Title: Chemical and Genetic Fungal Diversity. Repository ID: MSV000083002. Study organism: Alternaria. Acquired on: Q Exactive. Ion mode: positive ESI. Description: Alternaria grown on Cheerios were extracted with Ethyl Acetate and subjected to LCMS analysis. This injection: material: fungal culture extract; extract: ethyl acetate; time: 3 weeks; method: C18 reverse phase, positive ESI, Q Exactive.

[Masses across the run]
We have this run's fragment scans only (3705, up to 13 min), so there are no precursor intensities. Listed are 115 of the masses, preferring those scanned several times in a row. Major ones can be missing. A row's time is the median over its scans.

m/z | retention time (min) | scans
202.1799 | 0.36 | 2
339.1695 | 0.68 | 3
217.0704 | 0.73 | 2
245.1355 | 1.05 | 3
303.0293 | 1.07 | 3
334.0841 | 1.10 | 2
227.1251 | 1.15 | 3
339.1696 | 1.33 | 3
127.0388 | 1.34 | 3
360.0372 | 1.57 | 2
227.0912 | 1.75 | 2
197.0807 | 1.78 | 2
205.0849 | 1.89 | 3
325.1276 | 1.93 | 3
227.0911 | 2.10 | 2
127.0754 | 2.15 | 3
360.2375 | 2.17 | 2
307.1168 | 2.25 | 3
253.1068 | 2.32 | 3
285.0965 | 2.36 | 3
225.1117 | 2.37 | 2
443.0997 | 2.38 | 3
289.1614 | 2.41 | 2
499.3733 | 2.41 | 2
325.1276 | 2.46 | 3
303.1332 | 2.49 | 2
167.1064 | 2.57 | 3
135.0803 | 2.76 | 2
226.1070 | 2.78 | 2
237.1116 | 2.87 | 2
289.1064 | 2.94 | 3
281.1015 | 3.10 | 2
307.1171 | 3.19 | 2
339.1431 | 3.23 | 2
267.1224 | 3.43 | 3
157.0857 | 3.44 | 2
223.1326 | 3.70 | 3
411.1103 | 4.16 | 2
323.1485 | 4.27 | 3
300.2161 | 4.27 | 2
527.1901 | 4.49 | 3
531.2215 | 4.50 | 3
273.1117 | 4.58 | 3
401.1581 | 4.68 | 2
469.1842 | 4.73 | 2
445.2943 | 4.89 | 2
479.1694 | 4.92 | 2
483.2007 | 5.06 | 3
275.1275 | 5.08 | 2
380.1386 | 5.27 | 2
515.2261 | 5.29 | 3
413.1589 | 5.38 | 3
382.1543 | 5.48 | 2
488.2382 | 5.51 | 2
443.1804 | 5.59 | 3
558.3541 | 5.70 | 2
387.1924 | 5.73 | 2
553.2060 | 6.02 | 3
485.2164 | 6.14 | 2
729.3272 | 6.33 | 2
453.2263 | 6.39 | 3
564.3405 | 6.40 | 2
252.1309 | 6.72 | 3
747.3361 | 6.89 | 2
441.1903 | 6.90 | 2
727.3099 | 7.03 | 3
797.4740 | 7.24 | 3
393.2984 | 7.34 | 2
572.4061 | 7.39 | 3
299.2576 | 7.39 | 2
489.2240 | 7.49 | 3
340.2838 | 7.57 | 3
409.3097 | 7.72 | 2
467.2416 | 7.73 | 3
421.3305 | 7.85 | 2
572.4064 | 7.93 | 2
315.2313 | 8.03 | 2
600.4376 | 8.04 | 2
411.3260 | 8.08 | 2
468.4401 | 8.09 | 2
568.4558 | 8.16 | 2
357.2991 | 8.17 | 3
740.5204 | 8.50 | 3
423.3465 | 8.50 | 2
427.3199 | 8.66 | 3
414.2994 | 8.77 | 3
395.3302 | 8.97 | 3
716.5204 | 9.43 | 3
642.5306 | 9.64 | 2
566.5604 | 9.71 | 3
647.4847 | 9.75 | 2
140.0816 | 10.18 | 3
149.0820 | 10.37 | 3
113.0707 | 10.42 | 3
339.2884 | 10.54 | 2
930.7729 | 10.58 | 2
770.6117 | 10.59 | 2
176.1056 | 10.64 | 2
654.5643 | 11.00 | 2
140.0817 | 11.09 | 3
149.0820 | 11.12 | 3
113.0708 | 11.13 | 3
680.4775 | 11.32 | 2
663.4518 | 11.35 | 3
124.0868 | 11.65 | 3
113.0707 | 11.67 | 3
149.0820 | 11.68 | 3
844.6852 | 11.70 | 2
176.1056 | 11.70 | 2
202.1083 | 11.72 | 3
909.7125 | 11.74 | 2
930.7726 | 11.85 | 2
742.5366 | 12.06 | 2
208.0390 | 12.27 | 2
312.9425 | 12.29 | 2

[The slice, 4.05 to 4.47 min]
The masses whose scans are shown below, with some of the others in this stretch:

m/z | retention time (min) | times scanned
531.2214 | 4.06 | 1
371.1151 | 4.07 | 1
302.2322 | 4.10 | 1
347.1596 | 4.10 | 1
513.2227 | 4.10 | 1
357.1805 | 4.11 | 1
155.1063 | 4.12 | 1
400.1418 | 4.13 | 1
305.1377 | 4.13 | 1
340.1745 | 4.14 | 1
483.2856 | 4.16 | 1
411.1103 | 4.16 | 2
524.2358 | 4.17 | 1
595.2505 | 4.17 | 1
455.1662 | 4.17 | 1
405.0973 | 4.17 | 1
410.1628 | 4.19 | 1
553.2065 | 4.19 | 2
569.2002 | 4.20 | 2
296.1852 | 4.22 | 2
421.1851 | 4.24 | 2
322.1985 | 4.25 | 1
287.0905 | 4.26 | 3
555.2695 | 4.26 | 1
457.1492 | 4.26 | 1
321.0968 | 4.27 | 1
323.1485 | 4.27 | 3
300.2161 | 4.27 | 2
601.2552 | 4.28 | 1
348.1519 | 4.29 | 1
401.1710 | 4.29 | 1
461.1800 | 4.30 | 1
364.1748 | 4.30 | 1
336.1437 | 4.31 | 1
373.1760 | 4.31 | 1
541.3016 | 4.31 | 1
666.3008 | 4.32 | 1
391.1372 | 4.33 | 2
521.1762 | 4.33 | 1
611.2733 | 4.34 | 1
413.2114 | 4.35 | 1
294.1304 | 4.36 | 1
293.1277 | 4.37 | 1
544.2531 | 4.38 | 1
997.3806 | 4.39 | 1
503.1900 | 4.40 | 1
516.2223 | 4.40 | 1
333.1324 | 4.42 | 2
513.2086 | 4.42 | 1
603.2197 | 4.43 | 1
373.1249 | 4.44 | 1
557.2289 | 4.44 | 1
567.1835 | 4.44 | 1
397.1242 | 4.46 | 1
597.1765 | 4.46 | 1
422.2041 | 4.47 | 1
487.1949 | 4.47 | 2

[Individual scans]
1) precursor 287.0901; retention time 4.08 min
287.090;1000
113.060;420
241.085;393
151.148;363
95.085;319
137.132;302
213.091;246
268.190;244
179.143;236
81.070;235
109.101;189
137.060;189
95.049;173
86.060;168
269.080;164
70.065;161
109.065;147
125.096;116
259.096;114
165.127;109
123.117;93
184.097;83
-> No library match. No formula scored well. Precursor loses H2O to 269.080, CO to 259.096, CH2O2 to 241.085, C2H2O3 to 213.091. Low-mass fragments fit 137.060 C8H9O2+, 125.096 C8H13O+, 113.060 C6H9O2+, 109.101 C8H13+, 109.065 C7H9O+, 95.085 C7H11+, 95.049 C6H7O+, 86.060 C4H8NO+, 81.070 C6H9+, 70.065 C4H8N+. Possible markers: 70.065 (proline immonium).

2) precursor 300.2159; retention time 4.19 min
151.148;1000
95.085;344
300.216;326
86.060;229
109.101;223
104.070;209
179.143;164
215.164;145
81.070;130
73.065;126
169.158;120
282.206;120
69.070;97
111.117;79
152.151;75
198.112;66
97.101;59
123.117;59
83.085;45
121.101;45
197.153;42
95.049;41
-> Ion formula C16H30NO4+; adduct and structure open.
Peak assignments: m/z 69.070 C5H9+; m/z 73.065 C4H9O+; m/z 81.070 C6H9+; m/z 83.085 C6H11+; m/z 86.060 C4H8NO+; m/z 95.049 C6H7O+; m/z 95.085 C7H11+; m/z 97.101 C7H13+; m/z 104.070 C4H10NO2+; m/z 109.101 C8H13+; m/z 111.117 C8H15+; m/z 121.101 C9H13+; m/z 123.117 C9H15+; m/z 151.148 C11H19+; m/z 169.158 C11H21O+; m/z 179.143 C12H19O+; m/z 197.153 C12H21O2+; m/z 198.112 C10H16NO3+; m/z 215.164 C12H23O3+ (loss of C4H7NO); m/z 282.206 C16H28NO3+ (loss of H2O); m/z 300.216 C16H30NO4+ (precursor)

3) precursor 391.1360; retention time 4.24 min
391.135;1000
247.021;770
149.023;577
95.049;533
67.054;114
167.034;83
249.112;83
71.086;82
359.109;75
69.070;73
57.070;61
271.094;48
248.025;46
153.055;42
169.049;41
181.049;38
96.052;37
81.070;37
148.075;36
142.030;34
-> C18H24NaO8+; most likely C18H24O8 as [M+Na]+. No structure assigned.
Peak assignments: m/z 57.070 C4H9+; m/z 67.054 C5H7+; m/z 69.070 C5H9+; m/z 71.086 C5H11+; m/z 81.070 C6H9+; m/z 95.049 C6H7O+; m/z 149.023 C8H5O3+; m/z 153.055 C8H9O3+; m/z 167.034 C8H7O4+; m/z 169.049 C8H9O4+; m/z 181.049 C9H9O4+; m/z 247.021 C10H8NaO6+; m/z 249.112 C14H17O4+; m/z 271.094 C14H16NaO4+; m/z 359.109 C17H20NaO7+ (loss of CH4O); m/z 391.135 C18H24NaO8+ (precursor)

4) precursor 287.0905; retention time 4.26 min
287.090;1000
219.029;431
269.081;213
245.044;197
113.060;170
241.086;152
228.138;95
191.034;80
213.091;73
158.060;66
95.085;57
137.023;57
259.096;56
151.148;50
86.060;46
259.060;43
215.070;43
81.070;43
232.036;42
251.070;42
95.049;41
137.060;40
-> Ion formula C16H15O5+; adduct and structure open.
Peak assignments: m/z 81.070 C6H9+; m/z 95.049 C6H7O+; m/z 113.060 C6H9O2+; m/z 137.023 C7H5O3+; m/z 137.060 C8H9O2+; m/z 191.034 C10H7O4+ (loss of C6H8O); m/z 213.091 C14H13O2+ (loss of C2H2O3); m/z 215.070 C13H11O3+ (loss of C3H4O2); m/z 219.029 C11H7O5+ (loss of C5H8); m/z 241.086 C15H13O3+ (loss of CH2O2); m/z 245.044 C13H9O5+ (loss of C3H6); m/z 251.070 C16H11O3+ (loss of 2 H2O); m/z 259.060 C14H11O5+ (loss of C2H4); m/z 259.096 C15H15O4+ (loss of CO); m/z 269.081 C16H13O4+ (loss of H2O); m/z 287.090 C16H15O5+ (precursor)

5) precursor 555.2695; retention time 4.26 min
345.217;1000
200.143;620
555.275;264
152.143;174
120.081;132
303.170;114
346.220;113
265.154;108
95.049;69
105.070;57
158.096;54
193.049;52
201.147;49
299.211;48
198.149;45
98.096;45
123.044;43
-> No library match. No formula scored well. Low-mass fragments fit 158.096 C11H12N+, 152.143 C10H18N+, 120.081 C8H10N+, 105.070 C8H9+, 95.049 C6H7O+.

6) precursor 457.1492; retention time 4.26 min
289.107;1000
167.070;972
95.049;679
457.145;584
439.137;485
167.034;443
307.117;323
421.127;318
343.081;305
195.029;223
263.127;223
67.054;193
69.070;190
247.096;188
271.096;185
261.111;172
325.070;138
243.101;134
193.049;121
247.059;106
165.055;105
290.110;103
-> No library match. Formula candidates: C24H25O9+, score 0.86. Assuming C24H25O9+: fragments: 421.127 C24H21O7+, 343.081 C18H15O7+, 325.070 C18H13O6+, 307.117 C16H19O6+, 289.107 C16H17O5+, 271.096 C16H15O4+, 263.127 C15H19O4+, 261.111 C15H17O4+, 247.096 C14H15O4+, 247.059 C13H11O5+, 243.101 C15H15O3+, 195.029 C9H7O5+, 193.049 C10H9O4+, 167.070 C9H11O3+, 167.034 C8H7O4+, 165.055 C9H9O3+, 95.049 C6H7O+, 69.070 C5H9+, 67.054 C5H7+. Precursor loses 2 H2O to 421.127.

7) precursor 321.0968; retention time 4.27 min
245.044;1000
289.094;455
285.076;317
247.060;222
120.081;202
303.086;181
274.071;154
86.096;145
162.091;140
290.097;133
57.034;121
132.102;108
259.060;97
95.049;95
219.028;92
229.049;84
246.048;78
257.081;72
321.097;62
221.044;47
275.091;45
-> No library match. No formula scored well. Precursor loses H2O to 303.086, 2 H2O to 285.076. Low-mass fragments fit 132.102 C6H14NO2+, 120.081 C8H10N+, 95.049 C6H7O+, 86.096 C5H12N+, 57.034 C3H5O+. Possible markers: 120.081 (phenylalanine immonium).

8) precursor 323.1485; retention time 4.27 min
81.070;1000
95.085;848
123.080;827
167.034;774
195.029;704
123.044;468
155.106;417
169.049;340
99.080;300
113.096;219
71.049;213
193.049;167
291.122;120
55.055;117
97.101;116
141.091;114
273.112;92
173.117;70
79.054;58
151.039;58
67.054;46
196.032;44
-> [M+H]+ of C17H22O6; best candidate, uncertain: COC1CCCC(C)OC(=O)Cc2cc(O)cc(O)c2C(=O)C1.
Peak assignments: m/z 55.055 C4H7+; m/z 67.054 C5H7+; m/z 71.049 C4H7O+; m/z 79.054 C6H7+; m/z 81.070 C6H9+; m/z 95.085 C7H11+; m/z 97.101 C7H13+; m/z 99.080 C6H11O+; m/z 113.096 C7H13O+; m/z 123.044 C7H7O2+; m/z 123.080 C8H11O+; m/z 141.091 C8H13O2+; m/z 151.039 C8H7O3+; m/z 155.106 C9H15O2+; m/z 167.034 C8H7O4+; m/z 169.049 C8H9O4+; m/z 173.117 C9H17O3+; m/z 193.049 C10H9O4+; m/z 195.029 C9H7O5+; m/z 273.112 C16H17O4+; m/z 291.122 C16H19O5+ (loss of CH4O)
Chance of each structure for C17H22O6 [M+H]+: COC1CCCC(C)OC(=O)Cc2cc(O)cc(O)c2C(=O)C1 (58%); COC1CCC(=O)c2c(O)cc(O)cc2CC(=O)OC(C)CC1 (5%); other (37%)

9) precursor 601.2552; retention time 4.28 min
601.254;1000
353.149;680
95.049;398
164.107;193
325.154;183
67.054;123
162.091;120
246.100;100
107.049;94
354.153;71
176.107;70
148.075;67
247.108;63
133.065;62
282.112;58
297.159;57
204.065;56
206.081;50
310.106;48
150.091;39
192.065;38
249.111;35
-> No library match. No formula scored well. Low-mass fragments fit 164.107 C10H14NO+, 150.091 C9H12NO+, 107.049 C7H7O+, 95.049 C6H7O+, 67.054 C5H7+.

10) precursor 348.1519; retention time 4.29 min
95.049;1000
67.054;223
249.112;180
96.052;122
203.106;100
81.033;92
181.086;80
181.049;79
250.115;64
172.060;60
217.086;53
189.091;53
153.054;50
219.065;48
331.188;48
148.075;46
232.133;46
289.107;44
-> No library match. No formula scored well. Low-mass fragments fit 172.060 C7H10NO4+, 153.054 C8H9O3+, 95.049 C6H7O+, 81.033 C5H5O+, 67.054 C5H7+.

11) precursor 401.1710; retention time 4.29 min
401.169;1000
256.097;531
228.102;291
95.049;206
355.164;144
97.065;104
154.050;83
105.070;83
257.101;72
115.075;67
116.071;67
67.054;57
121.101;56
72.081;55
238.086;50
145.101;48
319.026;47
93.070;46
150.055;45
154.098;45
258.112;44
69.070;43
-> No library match. Formula candidates: C21H25N2O6+, score 0.52. If right, neutral C21H24N2O6, [M+H]+. Assuming C21H25N2O6+: fragments: 355.164 C20H23N2O4+, 258.112 C15H16NO3+, 256.097 C15H14NO3+, 238.086 C15H12NO2+, 228.102 C14H14NO2+, 154.050 C7H8NO3+, 150.055 C8H8NO2+, 145.101 C11H13+, 121.101 C9H13+, 116.071 C5H10NO2+, 115.075 C6H11O2+, 105.070 C8H9+, 97.065 C6H9O+, 95.049 C6H7O+, 93.070 C7H9+, 72.081 C4H10N+, 69.070 C5H9+, 67.054 C5H7+.

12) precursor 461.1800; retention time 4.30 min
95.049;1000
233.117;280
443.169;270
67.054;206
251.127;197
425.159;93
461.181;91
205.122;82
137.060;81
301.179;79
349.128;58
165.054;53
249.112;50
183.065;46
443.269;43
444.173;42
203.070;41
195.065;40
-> Ion formula C24H29O9+; adduct and structure open.
Peak assignments: m/z 67.054 C5H7+; m/z 95.049 C6H7O+; m/z 137.060 C8H9O2+; m/z 165.054 C9H9O3+; m/z 183.065 C9H11O4+; m/z 195.065 C10H11O4+; m/z 203.070 C12H11O3+; m/z 205.122 C13H17O2+; m/z 233.117 C14H17O3+; m/z 249.112 C14H17O4+; m/z 251.127 C14H19O4+; m/z 301.179 C19H25O3+; m/z 349.128 C18H21O7+; m/z 425.159 C24H25O7+ (loss of 2 H2O); m/z 443.169 C24H27O8+ (loss of H2O); m/z 461.181 C24H29O9+ (precursor)

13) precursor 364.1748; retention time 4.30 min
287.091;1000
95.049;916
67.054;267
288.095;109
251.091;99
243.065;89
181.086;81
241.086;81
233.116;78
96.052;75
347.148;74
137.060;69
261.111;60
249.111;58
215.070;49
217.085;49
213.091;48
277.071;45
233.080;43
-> C19H26NO6+; most likely C19H22O6 as [M+NH4]+. No structure assigned.
Peak assignments: m/z 67.054 C5H7+; m/z 95.049 C6H7O+; m/z 137.060 C8H9O2+; m/z 181.086 C10H13O3+; m/z 213.091 C14H13O2+; m/z 215.070 C13H11O3+; m/z 217.085 C13H13O3+; m/z 233.080 C13H13O4+; m/z 233.116 C14H17O3+; m/z 249.111 C14H17O4+; m/z 251.091 C13H15O5+; m/z 261.111 C15H17O4+; m/z 277.071 C14H13O6+ (loss of C5H13N); m/z 287.091 C16H15O5+; m/z 347.148 C19H23O6+ (loss of NH3)

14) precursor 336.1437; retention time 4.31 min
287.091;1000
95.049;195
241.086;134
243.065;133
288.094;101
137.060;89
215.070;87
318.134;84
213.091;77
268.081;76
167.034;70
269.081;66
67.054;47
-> C17H22NO6+; most likely C17H18O6 as [M+NH4]+. No structure assigned.
Peak assignments: m/z 67.054 C5H7+; m/z 95.049 C6H7O+; m/z 137.060 C8H9O2+; m/z 167.034 C8H7O4+; m/z 213.091 C14H13O2+; m/z 215.070 C13H11O3+; m/z 241.086 C15H13O3+; m/z 243.065 C14H11O4+; m/z 268.081 C12H14NO6+ (loss of C5H8); m/z 269.081 C16H13O4+; m/z 287.091 C16H15O5+; m/z 318.134 C17H20NO5+ (loss of H2O)
Chance of each structure for C17H18O6 [M+NH4]+: Oregonensin B, COCC(C=O)=CCCC1=CC(c2cc(O)ccc2O)OC1=O (12%); Clavilactone E, COC1C(C)=CCCC23OC2C(OC3=O)c2c(O)ccc(O)c21 (7%); other (81%)

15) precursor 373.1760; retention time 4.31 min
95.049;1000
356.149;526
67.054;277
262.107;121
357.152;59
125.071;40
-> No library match. Formula candidates: C20H25N2O5+, score 0.77. Assuming C20H25N2O5+: assigned ions: 356.149 C20H22NO5+, 262.107 C14H16NO4+, 125.071 C6H9N2O+, 95.049 C6H7O+, 67.054 C5H7+. Precursor loses NH3 to 356.149.

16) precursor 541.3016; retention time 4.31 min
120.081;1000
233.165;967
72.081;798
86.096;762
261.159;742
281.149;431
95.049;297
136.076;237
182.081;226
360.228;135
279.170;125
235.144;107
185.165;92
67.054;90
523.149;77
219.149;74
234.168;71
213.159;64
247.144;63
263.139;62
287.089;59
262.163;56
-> C29H41N4O6+; most likely C29H40N4O6 as [M+H]+. No structure assigned.
Peak assignments: m/z 67.054 C5H7+; m/z 72.081 C4H10N+; m/z 86.096 C5H12N+; m/z 95.049 C6H7O+; m/z 120.081 C8H10N+; m/z 136.076 C8H10NO+; m/z 182.081 C9H12NO3+; m/z 185.165 C10H21N2O+; m/z 213.159 C11H21N2O2+; m/z 219.149 C13H19N2O+; m/z 233.165 C14H21N2O+; m/z 235.144 C13H19N2O2+; m/z 247.144 C14H19N2O2+; m/z 261.159 C15H21N2O2+; m/z 263.139 C14H19N2O3+; m/z 279.170 C15H23N2O3+; m/z 281.149 C14H21N2O4+; m/z 360.228 C20H30N3O3+
Chance of each structure for C29H40N4O6 [M+H]+: CCC(C)C(N)C(=O)NC(Cc1ccccc1)C(=O)NC(C(=O)NC(Cc1ccc(O)cc1)C(=O)O)C(C)C (in silico) (17%); other (83%)

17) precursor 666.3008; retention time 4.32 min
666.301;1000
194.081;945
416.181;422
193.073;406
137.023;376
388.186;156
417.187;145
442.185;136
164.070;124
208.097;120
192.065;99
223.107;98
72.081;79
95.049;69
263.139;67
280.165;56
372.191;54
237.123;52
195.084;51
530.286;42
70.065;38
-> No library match. Formula candidates: C35H44N3O10+, score 0.15. Low-mass fragments fit 95.049 C6H7O+, 72.081 C4H10N+.

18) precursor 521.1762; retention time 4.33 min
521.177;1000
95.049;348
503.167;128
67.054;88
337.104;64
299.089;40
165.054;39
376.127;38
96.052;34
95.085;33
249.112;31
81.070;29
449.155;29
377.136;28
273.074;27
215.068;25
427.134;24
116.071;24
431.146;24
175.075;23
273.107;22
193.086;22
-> Tentative composition C27H30NaO9+. A better scan would help confirm this.
Peak assignments: m/z 67.054 C5H7+; m/z 81.070 C6H9+; m/z 95.049 C6H7O+; m/z 95.085 C7H11+; m/z 165.054 C9H9O3+; m/z 175.075 C11H11O2+; m/z 193.086 C11H13O3+; m/z 215.068 C11H12NaO3+; m/z 249.112 C14H17O4+; m/z 273.074 C13H14NaO5+; m/z 299.089 C15H16NaO5+; m/z 337.104 C18H18NaO5+; m/z 376.127 C21H21NaO5+•; m/z 377.136 C21H22NaO5+; m/z 431.146 C24H24NaO6+ (loss of C3H6O3); m/z 503.167 C27H28NaO8+ (loss of H2O); m/z 521.177 C27H30NaO9+ (precursor)

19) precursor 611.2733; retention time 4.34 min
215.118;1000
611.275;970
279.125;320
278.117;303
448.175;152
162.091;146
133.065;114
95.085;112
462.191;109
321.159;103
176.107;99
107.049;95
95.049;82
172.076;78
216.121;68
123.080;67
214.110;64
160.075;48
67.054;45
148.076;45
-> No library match. Formula candidates: C28H43N4O9S+, score 0.13. Low-mass fragments fit 123.080 C8H11O+, 107.049 C7H7O+, 95.085 C7H11+, 95.049 C6H7O+.

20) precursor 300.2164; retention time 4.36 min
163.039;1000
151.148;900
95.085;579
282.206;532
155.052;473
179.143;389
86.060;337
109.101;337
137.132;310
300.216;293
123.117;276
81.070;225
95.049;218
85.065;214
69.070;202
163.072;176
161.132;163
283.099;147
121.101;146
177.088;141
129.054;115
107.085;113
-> Ion formula C16H30NO4+; adduct and structure open.
Peak assignments: m/z 69.070 C5H9+; m/z 81.070 C6H9+; m/z 85.065 C5H9O+; m/z 86.060 C4H8NO+; m/z 95.049 C6H7O+; m/z 95.085 C7H11+; m/z 107.085 C8H11+; m/z 109.101 C8H13+; m/z 121.101 C9H13+; m/z 123.117 C9H15+; m/z 129.054 C6H9O3+; m/z 137.132 C10H17+; m/z 151.148 C11H19+; m/z 161.132 C12H17+; m/z 179.143 C12H19O+; m/z 282.206 C16H28NO3+ (loss of H2O); m/z 300.216 C16H30NO4+ (precursor)

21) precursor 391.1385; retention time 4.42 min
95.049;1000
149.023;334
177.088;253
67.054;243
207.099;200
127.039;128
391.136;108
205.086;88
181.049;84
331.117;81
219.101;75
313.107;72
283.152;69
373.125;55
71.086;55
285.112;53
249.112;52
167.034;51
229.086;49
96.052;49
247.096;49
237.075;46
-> C20H23O8+; most likely C20H22O8 as [M+H]+. No structure assigned. A better scan would help confirm this.
Peak assignments: m/z 67.054 C5H7+; m/z 71.086 C5H11+; m/z 95.049 C6H7O+; m/z 127.039 C6H7O3+; m/z 149.023 C8H5O3+; m/z 167.034 C8H7O4+; m/z 181.049 C9H9O4+; m/z 205.086 C12H13O3+; m/z 219.101 C13H15O3+; m/z 229.086 C14H13O3+; m/z 237.075 C12H13O5+; m/z 247.096 C14H15O4+; m/z 249.112 C14H17O4+; m/z 285.112 C17H17O4+; m/z 313.107 C18H17O5+ (loss of C2H6O3); m/z 331.117 C18H19O6+ (loss of C2H4O2); m/z 391.136 C20H23O8+ (precursor)

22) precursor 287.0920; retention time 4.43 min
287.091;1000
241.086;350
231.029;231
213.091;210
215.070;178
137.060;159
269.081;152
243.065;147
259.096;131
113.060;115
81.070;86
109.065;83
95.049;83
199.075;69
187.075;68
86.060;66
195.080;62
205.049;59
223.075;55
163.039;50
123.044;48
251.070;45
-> Ion formula C16H15O5+; adduct and structure open.
Peak assignments: m/z 81.070 C6H9+; m/z 95.049 C6H7O+; m/z 109.065 C7H9O+; m/z 113.060 C6H9O2+; m/z 123.044 C7H7O2+; m/z 137.060 C8H9O2+; m/z 163.039 C9H7O3+; m/z 187.075 C12H11O2+; m/z 195.080 C14H11O+ (loss of C2H4O4); m/z 199.075 C13H11O2+ (loss of C3H4O3); m/z 205.049 C11H9O4+ (loss of C5H6O); m/z 213.091 C14H13O2+ (loss of C2H2O3); m/z 215.070 C13H11O3+ (loss of C3H4O2); m/z 223.075 C15H11O2+ (loss of CH2O2 + H2O); m/z 231.029 C12H7O5+ (loss of C4H8); m/z 241.086 C15H13O3+ (loss of CH2O2); m/z 243.065 C14H11O4+ (loss of C2H4O); m/z 251.070 C16H11O3+ (loss of 2 H2O); m/z 259.096 C15H15O4+ (loss of CO); m/z 269.081 C16H13O4+ (loss of H2O); m/z 287.091 C16H15O5+ (precursor)
Chance of each structure for C16H16O6 [M+H-H2O]+: Coryoctalactone E, CC(O)CC=CC1=CC(=O)c2c(O)cc(O)cc2CC(=O)O1 (10%); other (90%)

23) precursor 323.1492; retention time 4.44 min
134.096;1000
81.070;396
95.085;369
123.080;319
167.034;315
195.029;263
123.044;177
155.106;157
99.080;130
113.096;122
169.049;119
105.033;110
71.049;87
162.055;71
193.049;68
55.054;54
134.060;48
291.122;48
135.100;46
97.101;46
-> [M+H]+ of C17H22O6; best candidate, uncertain: COC1CCCC(C)OC(=O)Cc2cc(O)cc(O)c2C(=O)C1.
Peak assignments: m/z 55.054 C4H7+; m/z 71.049 C4H7O+; m/z 81.070 C6H9+; m/z 95.085 C7H11+; m/z 97.101 C7H13+; m/z 99.080 C6H11O+; m/z 105.033 C7H5O+; m/z 113.096 C7H13O+; m/z 123.044 C7H7O2+; m/z 123.080 C8H11O+; m/z 155.106 C9H15O2+; m/z 167.034 C8H7O4+; m/z 169.049 C8H9O4+; m/z 193.049 C10H9O4+; m/z 195.029 C9H7O5+; m/z 291.122 C16H19O5+ (loss of CH4O)
Chance of each structure for C17H22O6 [M+H]+: COC1CCCC(C)OC(=O)Cc2cc(O)cc(O)c2C(=O)C1 (56%); COC1CCC(=O)c2c(O)cc(O)cc2CC(=O)OC(C)CC1 (5%); other (39%)

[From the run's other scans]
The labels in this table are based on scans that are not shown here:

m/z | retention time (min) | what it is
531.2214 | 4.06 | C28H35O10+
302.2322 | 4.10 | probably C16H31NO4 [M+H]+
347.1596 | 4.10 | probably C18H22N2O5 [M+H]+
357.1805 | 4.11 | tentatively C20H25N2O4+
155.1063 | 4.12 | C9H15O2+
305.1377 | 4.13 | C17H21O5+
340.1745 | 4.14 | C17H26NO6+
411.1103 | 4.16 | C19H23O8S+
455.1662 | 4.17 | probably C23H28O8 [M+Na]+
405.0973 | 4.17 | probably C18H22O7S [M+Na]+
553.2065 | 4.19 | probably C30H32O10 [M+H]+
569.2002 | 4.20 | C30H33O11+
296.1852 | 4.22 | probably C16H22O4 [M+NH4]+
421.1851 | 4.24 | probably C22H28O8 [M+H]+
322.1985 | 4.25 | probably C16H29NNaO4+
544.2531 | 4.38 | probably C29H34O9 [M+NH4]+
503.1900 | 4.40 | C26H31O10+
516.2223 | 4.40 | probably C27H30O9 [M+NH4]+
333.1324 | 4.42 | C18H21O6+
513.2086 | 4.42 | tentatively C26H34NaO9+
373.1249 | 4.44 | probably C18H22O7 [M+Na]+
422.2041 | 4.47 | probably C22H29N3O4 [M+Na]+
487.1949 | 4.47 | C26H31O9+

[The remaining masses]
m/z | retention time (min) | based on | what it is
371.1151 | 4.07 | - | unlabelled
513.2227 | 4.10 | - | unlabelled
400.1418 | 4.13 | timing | probably [M+NH4]+ of the molecule that gives 405.0973 (C18H22O7S)
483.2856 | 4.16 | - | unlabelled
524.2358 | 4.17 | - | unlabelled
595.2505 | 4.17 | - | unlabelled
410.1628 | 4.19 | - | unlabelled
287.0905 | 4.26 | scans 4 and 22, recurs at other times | C16H15O5+ (perhaps background, or a peak's tail)
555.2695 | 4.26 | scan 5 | unlabelled
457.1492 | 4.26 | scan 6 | unlabelled
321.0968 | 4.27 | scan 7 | unlabelled
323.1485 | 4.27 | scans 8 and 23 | tentatively COC1CCCC(C)OC(=O)Cc2cc(O)cc(O)c2C(=O)C1, C17H22O6 [M+H]+
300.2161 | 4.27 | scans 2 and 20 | C16H30NO4+
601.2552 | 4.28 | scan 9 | unlabelled
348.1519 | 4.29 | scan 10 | unlabelled
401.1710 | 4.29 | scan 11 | unlabelled
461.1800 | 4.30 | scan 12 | C24H29O9+
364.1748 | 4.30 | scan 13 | probably C19H22O6 [M+NH4]+
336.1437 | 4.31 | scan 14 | probably C17H18O6 [M+NH4]+
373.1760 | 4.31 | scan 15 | unlabelled
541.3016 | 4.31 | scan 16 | probably C29H40N4O6 [M+H]+
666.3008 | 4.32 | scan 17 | unlabelled
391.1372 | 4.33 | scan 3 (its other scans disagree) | probably C18H24O8 [M+Na]+
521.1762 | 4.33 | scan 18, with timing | probably [M+Na]+ of the molecule that gives 516.2223 (C27H30O9)
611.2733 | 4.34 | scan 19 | unlabelled
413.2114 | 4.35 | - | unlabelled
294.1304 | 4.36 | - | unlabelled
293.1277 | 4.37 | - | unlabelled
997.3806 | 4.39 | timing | probably [2M+H]+ of the molecule that gives 516.2223 (C27H30O9)
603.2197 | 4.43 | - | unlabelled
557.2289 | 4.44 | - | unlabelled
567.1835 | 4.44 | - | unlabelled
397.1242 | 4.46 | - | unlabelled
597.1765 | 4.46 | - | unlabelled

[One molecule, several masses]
- At 4.17 min, 2 masses probably come from one molecule, C18H22O7S: 405.0973 [M+Na]+ and 400.1418 [M+NH4]+.
- At 4.40 min, 3 masses probably come from one molecule, C27H30O9: 516.2223 [M+NH4]+, 521.1762 [M+Na]+ and 997.3806 [2M+H]+.